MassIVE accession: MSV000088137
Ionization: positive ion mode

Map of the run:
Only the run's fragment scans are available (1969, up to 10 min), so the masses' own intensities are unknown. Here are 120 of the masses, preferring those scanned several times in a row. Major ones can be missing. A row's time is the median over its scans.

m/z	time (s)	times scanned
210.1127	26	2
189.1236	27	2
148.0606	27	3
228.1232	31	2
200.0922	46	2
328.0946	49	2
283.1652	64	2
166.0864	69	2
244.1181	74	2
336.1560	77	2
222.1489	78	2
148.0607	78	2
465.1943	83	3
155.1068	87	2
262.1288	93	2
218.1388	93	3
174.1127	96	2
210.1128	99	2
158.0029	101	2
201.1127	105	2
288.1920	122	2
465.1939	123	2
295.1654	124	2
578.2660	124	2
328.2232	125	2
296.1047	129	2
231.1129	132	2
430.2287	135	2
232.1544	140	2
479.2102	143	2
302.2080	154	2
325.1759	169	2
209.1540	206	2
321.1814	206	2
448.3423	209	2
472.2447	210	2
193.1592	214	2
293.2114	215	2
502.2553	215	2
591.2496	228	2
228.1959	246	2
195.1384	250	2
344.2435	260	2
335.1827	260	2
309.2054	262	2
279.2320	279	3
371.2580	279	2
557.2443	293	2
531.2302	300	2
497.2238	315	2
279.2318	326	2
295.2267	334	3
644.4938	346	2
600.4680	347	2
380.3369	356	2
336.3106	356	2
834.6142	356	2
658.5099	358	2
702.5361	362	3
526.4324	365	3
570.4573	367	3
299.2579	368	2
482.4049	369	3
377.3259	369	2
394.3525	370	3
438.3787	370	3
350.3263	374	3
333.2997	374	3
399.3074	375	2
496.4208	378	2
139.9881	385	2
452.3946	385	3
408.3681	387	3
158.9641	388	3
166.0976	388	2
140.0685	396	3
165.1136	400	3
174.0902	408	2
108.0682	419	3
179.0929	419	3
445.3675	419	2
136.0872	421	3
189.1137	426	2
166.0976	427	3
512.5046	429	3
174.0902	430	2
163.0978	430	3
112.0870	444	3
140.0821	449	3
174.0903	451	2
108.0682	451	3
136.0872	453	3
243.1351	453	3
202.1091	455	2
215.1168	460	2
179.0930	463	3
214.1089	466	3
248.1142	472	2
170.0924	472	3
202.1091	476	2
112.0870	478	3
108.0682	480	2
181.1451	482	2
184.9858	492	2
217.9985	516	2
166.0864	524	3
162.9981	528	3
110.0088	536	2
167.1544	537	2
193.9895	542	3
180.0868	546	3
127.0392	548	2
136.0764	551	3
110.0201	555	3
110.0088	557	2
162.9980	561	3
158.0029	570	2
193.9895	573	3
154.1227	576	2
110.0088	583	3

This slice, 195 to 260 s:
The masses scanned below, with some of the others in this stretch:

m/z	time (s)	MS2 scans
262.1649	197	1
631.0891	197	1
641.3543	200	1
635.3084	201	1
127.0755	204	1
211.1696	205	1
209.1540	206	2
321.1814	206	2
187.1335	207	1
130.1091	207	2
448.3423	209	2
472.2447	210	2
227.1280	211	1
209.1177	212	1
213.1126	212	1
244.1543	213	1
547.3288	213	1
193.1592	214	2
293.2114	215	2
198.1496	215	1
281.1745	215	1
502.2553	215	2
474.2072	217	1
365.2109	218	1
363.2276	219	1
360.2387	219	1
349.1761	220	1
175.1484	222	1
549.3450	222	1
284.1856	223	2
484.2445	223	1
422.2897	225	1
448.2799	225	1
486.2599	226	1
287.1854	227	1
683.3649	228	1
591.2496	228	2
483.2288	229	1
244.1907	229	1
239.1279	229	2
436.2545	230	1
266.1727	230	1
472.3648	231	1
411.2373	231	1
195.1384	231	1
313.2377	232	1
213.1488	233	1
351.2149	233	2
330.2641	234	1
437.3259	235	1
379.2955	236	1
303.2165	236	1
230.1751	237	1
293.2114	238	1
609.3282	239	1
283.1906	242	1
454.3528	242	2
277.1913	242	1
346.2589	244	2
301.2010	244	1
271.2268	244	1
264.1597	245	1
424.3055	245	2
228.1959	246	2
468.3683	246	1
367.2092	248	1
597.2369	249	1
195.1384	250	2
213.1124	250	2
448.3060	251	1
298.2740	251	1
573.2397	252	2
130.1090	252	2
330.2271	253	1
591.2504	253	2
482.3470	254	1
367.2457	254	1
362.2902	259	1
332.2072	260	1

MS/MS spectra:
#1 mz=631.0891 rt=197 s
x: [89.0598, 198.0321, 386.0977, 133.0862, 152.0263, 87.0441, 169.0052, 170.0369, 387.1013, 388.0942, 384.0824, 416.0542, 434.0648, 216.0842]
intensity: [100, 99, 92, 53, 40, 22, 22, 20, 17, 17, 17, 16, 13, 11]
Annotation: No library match. No confident formula. Low-mass fragments fit 133.0862 C6H13O3+, 89.0598 C4H9O2+, 87.0441 C4H7O2+. Possible markers: 133.0862 (polyethylene glycol unit), 89.0598 (polyethylene glycol unit).

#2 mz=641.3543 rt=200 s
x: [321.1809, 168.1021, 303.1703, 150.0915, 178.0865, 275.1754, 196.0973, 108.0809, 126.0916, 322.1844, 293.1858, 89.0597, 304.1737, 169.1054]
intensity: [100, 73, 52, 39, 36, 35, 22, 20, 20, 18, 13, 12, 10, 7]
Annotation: Composition C34H49N4O8+; not identified further. Another ion of the same compound would help confirm this.

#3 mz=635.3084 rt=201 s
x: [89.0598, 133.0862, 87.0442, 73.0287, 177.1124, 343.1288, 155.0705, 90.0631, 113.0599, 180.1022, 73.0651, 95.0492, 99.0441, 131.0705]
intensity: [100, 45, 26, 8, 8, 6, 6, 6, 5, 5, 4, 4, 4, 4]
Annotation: Ion C34H43N4O8+, likely [M+H]+ of C34H42N4O8; structure open. This scan alone may not settle the call.

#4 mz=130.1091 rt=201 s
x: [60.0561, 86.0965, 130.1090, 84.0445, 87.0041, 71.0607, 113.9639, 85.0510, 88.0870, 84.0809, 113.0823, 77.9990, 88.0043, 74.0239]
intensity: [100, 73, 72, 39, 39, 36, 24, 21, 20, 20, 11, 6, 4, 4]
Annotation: Peaks explained: 113.0823 C4H9N4+, 88.0870 C3H10N3+, 71.0607 C3H7N2+. Ion C4H12N5+, likely [M+H]+ of C4H11N5; structure open.

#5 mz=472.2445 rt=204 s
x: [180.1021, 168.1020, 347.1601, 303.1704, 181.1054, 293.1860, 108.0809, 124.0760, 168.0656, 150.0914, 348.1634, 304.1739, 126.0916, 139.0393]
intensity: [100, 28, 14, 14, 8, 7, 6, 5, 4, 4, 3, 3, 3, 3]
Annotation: Fragments: 347.1601 C18H23N2O5+, 303.1704 C17H23N2O3+, 293.1860 C16H25N2O3+, 180.1021 C10H14NO2+, 168.1020 C9H14NO2+, 108.0809 C7H10N+. Tentative composition C25H34N3O6+.

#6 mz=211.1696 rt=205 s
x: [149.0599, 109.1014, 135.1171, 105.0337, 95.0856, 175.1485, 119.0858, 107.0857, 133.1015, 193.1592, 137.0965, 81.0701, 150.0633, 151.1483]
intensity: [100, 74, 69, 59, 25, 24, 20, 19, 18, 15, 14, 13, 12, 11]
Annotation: Assigned ions: 135.1171 C10H15+, 109.1014 C8H13+, 95.0856 C7H11+. Ion C13H23O2+, likely [M+H]+ of C13H22O2; structure open.

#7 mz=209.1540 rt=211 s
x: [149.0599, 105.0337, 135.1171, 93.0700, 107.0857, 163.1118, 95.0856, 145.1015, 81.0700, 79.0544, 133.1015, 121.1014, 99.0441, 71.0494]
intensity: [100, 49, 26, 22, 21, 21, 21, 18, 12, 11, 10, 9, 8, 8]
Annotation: Assigned ions: 163.1118 C11H15O+, 135.1171 C10H15+, 107.0857 C8H11+, 105.0337 C7H5O+, 95.0856 C7H11+, 93.0700 C7H9+. Ion C13H21O2+, likely [M+H]+ of C13H20O2; structure open.
Ranked candidates for C13H20O2 [M+H]+:
CC(=O)C=CC12OC1(C)CCCC2(C)C 12%
CC1=CC(=O)CC(C)(C)C1C=CC(C)O 6%
something else 82%

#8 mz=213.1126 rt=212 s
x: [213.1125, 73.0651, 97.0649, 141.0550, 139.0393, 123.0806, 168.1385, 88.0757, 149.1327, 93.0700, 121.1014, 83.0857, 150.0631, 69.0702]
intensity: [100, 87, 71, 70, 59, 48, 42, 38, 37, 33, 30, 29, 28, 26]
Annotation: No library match. No confident formula. Low-mass fragments fit 141.0550 C7H9O3+, 139.0393 C7H7O3+, 123.0806 C8H11O+, 97.0649 C6H9O+, 73.0651 C4H9O+.

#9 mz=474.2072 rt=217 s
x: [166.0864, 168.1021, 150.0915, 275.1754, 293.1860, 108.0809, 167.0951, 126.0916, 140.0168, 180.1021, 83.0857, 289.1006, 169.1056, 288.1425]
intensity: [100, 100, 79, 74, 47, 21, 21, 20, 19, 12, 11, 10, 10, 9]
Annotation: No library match. No confident formula. Low-mass fragments fit 150.0915 C9H12NO+, 126.0916 C7H12NO+, 108.0809 C7H10N+, 83.0857 C6H11+.

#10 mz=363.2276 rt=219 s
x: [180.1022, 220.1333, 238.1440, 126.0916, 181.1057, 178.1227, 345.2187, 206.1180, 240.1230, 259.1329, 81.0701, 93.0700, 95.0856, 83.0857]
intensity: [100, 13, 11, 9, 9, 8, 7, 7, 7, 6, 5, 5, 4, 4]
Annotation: Ion C20H31N2O4+, likely [M+H]+ of C20H30N2O4; structure open. This scan alone may not settle the call.

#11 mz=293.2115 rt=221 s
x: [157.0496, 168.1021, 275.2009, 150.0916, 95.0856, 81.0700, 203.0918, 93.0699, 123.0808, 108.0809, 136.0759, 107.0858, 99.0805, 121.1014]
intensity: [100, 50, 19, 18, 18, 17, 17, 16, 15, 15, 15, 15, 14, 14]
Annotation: Fragment formulas: 275.2009 C18H27O2+, 95.0856 C7H11+, 93.0699 C7H9+, 81.0700 C6H9+. Composition C18H29O3+; not identified further.

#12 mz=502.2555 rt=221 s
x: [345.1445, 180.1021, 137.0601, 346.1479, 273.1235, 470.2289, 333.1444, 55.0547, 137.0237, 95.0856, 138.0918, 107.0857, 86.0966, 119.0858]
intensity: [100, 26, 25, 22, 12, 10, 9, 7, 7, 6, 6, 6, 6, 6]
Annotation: Ion C26H36N3O7+, likely [M+H]+ of C26H35N3O7; structure open. This scan alone may not settle the call.

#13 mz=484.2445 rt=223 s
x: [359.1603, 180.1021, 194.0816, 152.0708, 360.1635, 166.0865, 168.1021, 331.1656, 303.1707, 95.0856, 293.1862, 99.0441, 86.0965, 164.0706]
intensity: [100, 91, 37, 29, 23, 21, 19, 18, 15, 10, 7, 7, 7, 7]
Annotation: Peaks explained: 359.1603 C19H23N2O5+, 194.0816 C10H12NO3+, 180.1021 C10H14NO2+, 152.0708 C8H10NO2+. Composition C26H34N3O6+; not identified further. May be an in-source fragment.

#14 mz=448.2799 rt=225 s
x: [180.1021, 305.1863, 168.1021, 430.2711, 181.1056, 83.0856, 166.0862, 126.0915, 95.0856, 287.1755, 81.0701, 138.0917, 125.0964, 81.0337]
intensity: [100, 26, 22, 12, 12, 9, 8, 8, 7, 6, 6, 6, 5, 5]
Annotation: Fragment formulas: 430.2711 C24H36N3O4+, 305.1863 C17H25N2O3+, 180.1021 C10H14NO2+, 168.1021 C9H14NO2+. Tentative composition C24H38N3O5+.

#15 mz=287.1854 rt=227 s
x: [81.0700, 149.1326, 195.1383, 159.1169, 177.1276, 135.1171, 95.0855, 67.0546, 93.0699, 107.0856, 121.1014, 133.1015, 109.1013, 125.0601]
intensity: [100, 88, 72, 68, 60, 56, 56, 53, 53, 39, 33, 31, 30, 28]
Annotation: Assigned ions: 195.1383 C12H19O2+, 159.1169 C12H15+, 149.1326 C11H17+, 81.0700 C6H9+. Composition C15H27O5+; not identified further.

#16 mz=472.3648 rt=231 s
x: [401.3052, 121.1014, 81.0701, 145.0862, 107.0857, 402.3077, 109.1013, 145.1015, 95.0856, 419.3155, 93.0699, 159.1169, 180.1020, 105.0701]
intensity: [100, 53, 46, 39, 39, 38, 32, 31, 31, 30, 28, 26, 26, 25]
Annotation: Fragments: 401.3052 C26H41O3+, 145.0862 C7H13O3+, 121.1014 C9H13+, 109.1013 C8H13+, 107.0857 C8H11+, 81.0701 C6H9+. Tentative composition C26H50NO6+.

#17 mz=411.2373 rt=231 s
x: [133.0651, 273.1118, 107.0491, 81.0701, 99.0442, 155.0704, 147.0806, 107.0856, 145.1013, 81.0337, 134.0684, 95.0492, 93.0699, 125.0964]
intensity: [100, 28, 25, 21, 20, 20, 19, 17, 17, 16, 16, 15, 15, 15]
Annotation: Assigned product ions: 133.0651 C9H9O+, 107.0491 C7H7O+, 81.0701 C6H9+. Tentative composition C22H35O7+.
Ranked candidates for C22H34O7 [M+H]+:
Forskolin, C=CC1(C)CC(=O)C2(O)C(C)(O1)C(OC(C)=O)C(O)C1C(C)(C)CCC(O)C12C 26%
something else 74%

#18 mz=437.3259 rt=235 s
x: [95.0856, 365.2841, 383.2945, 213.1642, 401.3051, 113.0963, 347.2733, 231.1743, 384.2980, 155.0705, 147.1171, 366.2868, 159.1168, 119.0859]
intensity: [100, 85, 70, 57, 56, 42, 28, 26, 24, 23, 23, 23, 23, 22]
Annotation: Assigned ions: 401.3051 C26H41O3+, 383.2945 C26H39O2+, 365.2841 C26H37O+, 213.1642 C16H21+, 113.0963 C7H13O+, 95.0856 C7H11+. Ion C26H45O5+, likely [M+H]+ of C26H44O5; structure open.

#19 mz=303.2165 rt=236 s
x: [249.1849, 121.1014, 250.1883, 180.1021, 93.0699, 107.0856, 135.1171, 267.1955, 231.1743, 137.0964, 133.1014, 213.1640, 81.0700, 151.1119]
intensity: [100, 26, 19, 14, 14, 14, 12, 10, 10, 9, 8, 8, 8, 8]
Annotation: Peaks explained: 249.1849 C16H25O2+, 121.1014 C9H13+, 93.0699 C7H9+. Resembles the [M+H]+ spectrum of 13,14-dihydro Prostaglandin E1 (CCCCCC(O)CCC1C(O)CC(=O)C1CCCCCCC(=O)O, m/z 357.2636); the precursor differs by -C4H6. Ion C16H31O5+, neutral C16H30O5. The link is tentative.

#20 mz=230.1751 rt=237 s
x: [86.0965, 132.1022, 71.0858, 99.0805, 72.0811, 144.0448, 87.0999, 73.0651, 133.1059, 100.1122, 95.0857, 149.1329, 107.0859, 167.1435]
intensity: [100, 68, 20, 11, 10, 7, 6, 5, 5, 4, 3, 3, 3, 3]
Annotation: Assigned ions: 132.1022 C6H14NO2+, 99.0805 C6H11O+, 95.0857 C7H11+, 86.0965 C5H12N+, 72.0811 C4H10N+, 71.0858 C5H11+. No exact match. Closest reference: Leu-C7:0, CCCCCCC(=O)NC(CC(C)C)C(=O)O ([M+H]+ 244.1907), shifted by -14.0157 (-CH2). Formula C12H23NO3, [M+H]+. Likely change: one CH2 fewer (demethylated form or lower homolog). The link is tentative.

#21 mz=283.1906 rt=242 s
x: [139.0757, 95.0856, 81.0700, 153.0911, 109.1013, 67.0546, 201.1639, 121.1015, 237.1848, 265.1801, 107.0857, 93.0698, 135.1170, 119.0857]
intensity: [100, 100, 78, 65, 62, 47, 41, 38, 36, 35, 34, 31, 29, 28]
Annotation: Assigned ions: 153.0911 C9H13O2+, 139.0757 C8H11O2+, 95.0856 C7H11+, 81.0700 C6H9+. Composition C16H27O4+; not identified further.

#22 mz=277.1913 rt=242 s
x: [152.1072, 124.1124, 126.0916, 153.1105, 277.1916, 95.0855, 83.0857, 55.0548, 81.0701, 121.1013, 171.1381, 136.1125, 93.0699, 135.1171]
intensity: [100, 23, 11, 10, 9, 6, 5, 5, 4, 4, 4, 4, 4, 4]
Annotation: Peaks explained: 152.1072 C9H14NO+, 126.0916 C7H12NO+, 124.1124 C8H14N+. Tentative composition C16H25N2O2+.

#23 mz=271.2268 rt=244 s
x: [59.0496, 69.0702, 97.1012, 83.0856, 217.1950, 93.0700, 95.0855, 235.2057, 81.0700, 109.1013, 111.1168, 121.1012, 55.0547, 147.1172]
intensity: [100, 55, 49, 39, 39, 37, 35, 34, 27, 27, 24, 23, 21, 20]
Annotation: Fragments: 217.1950 C16H25+, 97.1012 C7H13+, 93.0700 C7H9+, 83.0856 C6H11+, 69.0702 C5H9+, 59.0496 C3H7O+. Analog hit: FA 18:2;O | [M+H]+ | delta -26.0157 | -C2H2. Ion C16H31O3+, neutral C16H30O3. Treat the relationship as a lead only.

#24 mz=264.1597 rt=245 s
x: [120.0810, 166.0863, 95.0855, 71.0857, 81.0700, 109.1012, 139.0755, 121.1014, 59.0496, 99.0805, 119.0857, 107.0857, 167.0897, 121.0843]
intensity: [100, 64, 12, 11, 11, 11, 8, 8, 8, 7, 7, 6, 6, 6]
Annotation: Characteristic ions: 120.0810 phenylalanine immonium. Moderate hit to Phe-C6:0, CCCCCC(=O)NC(Cc1ccccc1)C(=O)O; C15H21NO3 as [M+H]+. The formula is firmer than the structure.

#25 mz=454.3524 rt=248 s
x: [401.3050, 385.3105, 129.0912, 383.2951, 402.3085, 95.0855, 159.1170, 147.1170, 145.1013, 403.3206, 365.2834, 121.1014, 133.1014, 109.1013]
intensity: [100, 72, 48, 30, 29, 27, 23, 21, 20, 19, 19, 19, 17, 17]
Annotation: Fragments: 401.3050 C26H41O3+, 383.2951 C26H39O2+, 159.1170 C12H15+, 147.1170 C11H15+, 129.0912 C7H13O2+, 95.0855 C7H11+. Tentative composition C26H48NO5+.

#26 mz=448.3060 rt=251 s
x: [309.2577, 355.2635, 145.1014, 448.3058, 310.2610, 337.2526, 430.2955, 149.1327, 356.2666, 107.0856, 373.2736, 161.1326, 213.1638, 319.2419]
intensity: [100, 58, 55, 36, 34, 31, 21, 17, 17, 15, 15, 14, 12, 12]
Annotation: Assigned ions: 355.2635 C24H35O2+, 309.2577 C23H33+, 145.1014 C11H13+. Composition C26H42NO5+; not identified further.

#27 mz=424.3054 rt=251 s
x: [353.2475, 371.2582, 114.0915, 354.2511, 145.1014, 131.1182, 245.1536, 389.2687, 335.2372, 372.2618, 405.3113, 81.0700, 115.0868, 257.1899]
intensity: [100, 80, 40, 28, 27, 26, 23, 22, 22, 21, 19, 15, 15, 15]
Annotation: Fragment formulas: 371.2582 C24H35O3+, 353.2475 C24H33O2+. Composition C24H42NO5+; not identified further.

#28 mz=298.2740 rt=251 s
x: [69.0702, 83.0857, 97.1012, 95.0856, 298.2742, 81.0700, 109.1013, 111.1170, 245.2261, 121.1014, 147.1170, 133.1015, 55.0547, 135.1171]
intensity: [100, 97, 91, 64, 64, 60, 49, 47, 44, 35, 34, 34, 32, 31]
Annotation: Fragments: 109.1013 C8H13+, 97.1012 C7H13+, 95.0856 C7H11+, 83.0857 C6H11+, 81.0700 C6H9+, 69.0702 C5H9+. Composition C18H36NO2+; not identified further.

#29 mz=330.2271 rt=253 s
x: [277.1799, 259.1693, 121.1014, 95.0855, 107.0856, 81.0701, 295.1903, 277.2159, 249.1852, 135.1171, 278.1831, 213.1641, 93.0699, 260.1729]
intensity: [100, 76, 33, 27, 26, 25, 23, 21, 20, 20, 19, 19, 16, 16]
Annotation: Peaks explained: 277.1799 C17H25O3+, 259.1693 C17H23O2+, 121.1014 C9H13+, 95.0855 C7H11+. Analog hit: alprostadil | CCCCCC(O)C=CC1C(O)CC(=O)C1CCCCCCC(=O)O | [M+NH4]+ | delta -42.0470 | -C3H6. Formula C17H28O5, [M+NH4]+. The link is tentative.

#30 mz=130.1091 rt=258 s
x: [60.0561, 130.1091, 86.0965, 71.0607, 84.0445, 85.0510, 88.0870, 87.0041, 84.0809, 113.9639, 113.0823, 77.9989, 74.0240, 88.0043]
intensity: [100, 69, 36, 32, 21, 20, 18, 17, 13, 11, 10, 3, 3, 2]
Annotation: Assigned product ions: 113.0823 C4H9N4+, 88.0870 C3H10N3+, 71.0607 C3H7N2+. Ion C4H12N5+, likely [M+H]+ of C4H11N5; structure open.

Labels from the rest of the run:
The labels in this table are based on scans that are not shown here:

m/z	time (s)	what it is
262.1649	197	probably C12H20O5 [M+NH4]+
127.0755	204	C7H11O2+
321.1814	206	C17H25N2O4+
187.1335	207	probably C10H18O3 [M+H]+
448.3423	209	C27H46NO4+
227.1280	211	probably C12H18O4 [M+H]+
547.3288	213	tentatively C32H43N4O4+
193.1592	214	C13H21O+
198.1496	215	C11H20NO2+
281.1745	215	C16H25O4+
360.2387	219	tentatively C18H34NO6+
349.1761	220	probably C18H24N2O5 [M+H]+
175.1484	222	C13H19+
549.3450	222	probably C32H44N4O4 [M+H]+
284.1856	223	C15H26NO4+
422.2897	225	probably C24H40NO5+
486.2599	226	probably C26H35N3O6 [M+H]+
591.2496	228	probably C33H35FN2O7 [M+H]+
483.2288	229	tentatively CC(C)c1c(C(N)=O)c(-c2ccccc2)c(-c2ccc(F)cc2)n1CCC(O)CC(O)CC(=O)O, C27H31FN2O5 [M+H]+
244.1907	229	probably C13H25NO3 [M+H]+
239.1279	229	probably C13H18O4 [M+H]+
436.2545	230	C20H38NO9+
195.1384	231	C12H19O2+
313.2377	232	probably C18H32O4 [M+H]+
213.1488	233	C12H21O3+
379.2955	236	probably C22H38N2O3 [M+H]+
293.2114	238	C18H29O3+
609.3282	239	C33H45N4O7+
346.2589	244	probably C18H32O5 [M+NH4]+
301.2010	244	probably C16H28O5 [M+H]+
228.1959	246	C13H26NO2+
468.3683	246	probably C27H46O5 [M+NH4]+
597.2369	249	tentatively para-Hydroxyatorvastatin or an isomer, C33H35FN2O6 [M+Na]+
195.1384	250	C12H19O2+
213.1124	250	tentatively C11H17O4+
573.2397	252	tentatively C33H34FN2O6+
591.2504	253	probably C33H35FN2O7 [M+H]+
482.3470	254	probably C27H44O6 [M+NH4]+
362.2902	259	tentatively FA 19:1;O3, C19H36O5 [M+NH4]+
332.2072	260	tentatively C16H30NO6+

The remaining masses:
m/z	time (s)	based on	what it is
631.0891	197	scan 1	unknown
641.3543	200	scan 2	probably C34H49N4O8+
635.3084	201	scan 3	probably C34H42N4O8 [M+H]+
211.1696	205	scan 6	probably C13H22O2 [M+H]+
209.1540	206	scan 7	probably C13H20O2 [M+H]+
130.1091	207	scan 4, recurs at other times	probably C4H11N5 [M+H]+ (perhaps background, or a peak's tail)
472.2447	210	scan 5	tentatively C25H34N3O6+
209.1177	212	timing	probably [M+H-H2O]+ of the molecule that gives 227.1280 (C12H18O4)
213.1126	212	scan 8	unknown
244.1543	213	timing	probably [M+NH4]+ of the molecule that gives 227.1280 (C12H18O4)
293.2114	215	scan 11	probably C18H29O3+
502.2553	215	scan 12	probably C26H35N3O7 [M+H]+
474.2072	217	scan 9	unknown
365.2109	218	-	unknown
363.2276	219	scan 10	probably C20H30N2O4 [M+H]+
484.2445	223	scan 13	C26H34N3O6+
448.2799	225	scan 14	tentatively C24H38N3O5+
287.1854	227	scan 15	C15H27O5+
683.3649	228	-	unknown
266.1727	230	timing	probably [M+Na]+ of the molecule that gives 244.1907 (C13H25NO3)
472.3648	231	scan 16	tentatively C26H50NO6+
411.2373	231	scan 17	tentatively C22H35O7+
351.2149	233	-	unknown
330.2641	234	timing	probably [M+NH4]+ of the molecule that gives 313.2377 (C18H32O4)
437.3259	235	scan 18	probably C26H44O5 [M+H]+
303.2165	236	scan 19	probably C16H30O5 [M+H]+
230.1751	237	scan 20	probably C12H23NO3 [M+H]+
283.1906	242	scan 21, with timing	probably [M+H-H2O]+ of the molecule that gives 301.2010 (C16H28O5)
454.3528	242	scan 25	tentatively C26H48NO5+
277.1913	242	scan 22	tentatively C16H25N2O2+
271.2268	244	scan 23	probably C16H30O3 [M+H]+
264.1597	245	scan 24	tentatively Phe-C6:0 or an isomer, C15H21NO3 [M+H]+
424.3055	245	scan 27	C24H42NO5+
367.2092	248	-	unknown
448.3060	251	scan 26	C26H42NO5+
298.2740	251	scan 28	C18H36NO2+
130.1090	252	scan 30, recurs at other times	probably C4H11N5 [M+H]+ (perhaps background, or a peak's tail)
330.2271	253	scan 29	probably C17H28O5 [M+NH4]+
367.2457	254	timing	probably [M+Na]+ of the molecule that gives 362.2902 (tentatively FA 19:1;O3)

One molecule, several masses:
- At 211 s, 3 masses probably come from one molecule, C12H18O4: 227.1280 [M+H]+, 244.1543 [M+NH4]+ and 209.1177 [M+H-H2O]+.
- At 229 s, 2 masses probably come from one molecule, C13H25NO3: 244.1907 [M+H]+ and 266.1727 [M+Na]+.
- At 232 s, 2 masses probably come from one molecule, C18H32O4: 313.2377 [M+H]+ and 330.2641 [M+NH4]+.
- At 244 s, 2 masses probably come from one molecule, C16H28O5: 301.2010 [M+H]+ and 283.1906 [M+H-H2O]+.
- At 259 s, 2 masses probably come from one molecule, tentatively FA 19:1;O3 (C19H36O5): 362.2902 [M+NH4]+ and 367.2457 [M+Na]+.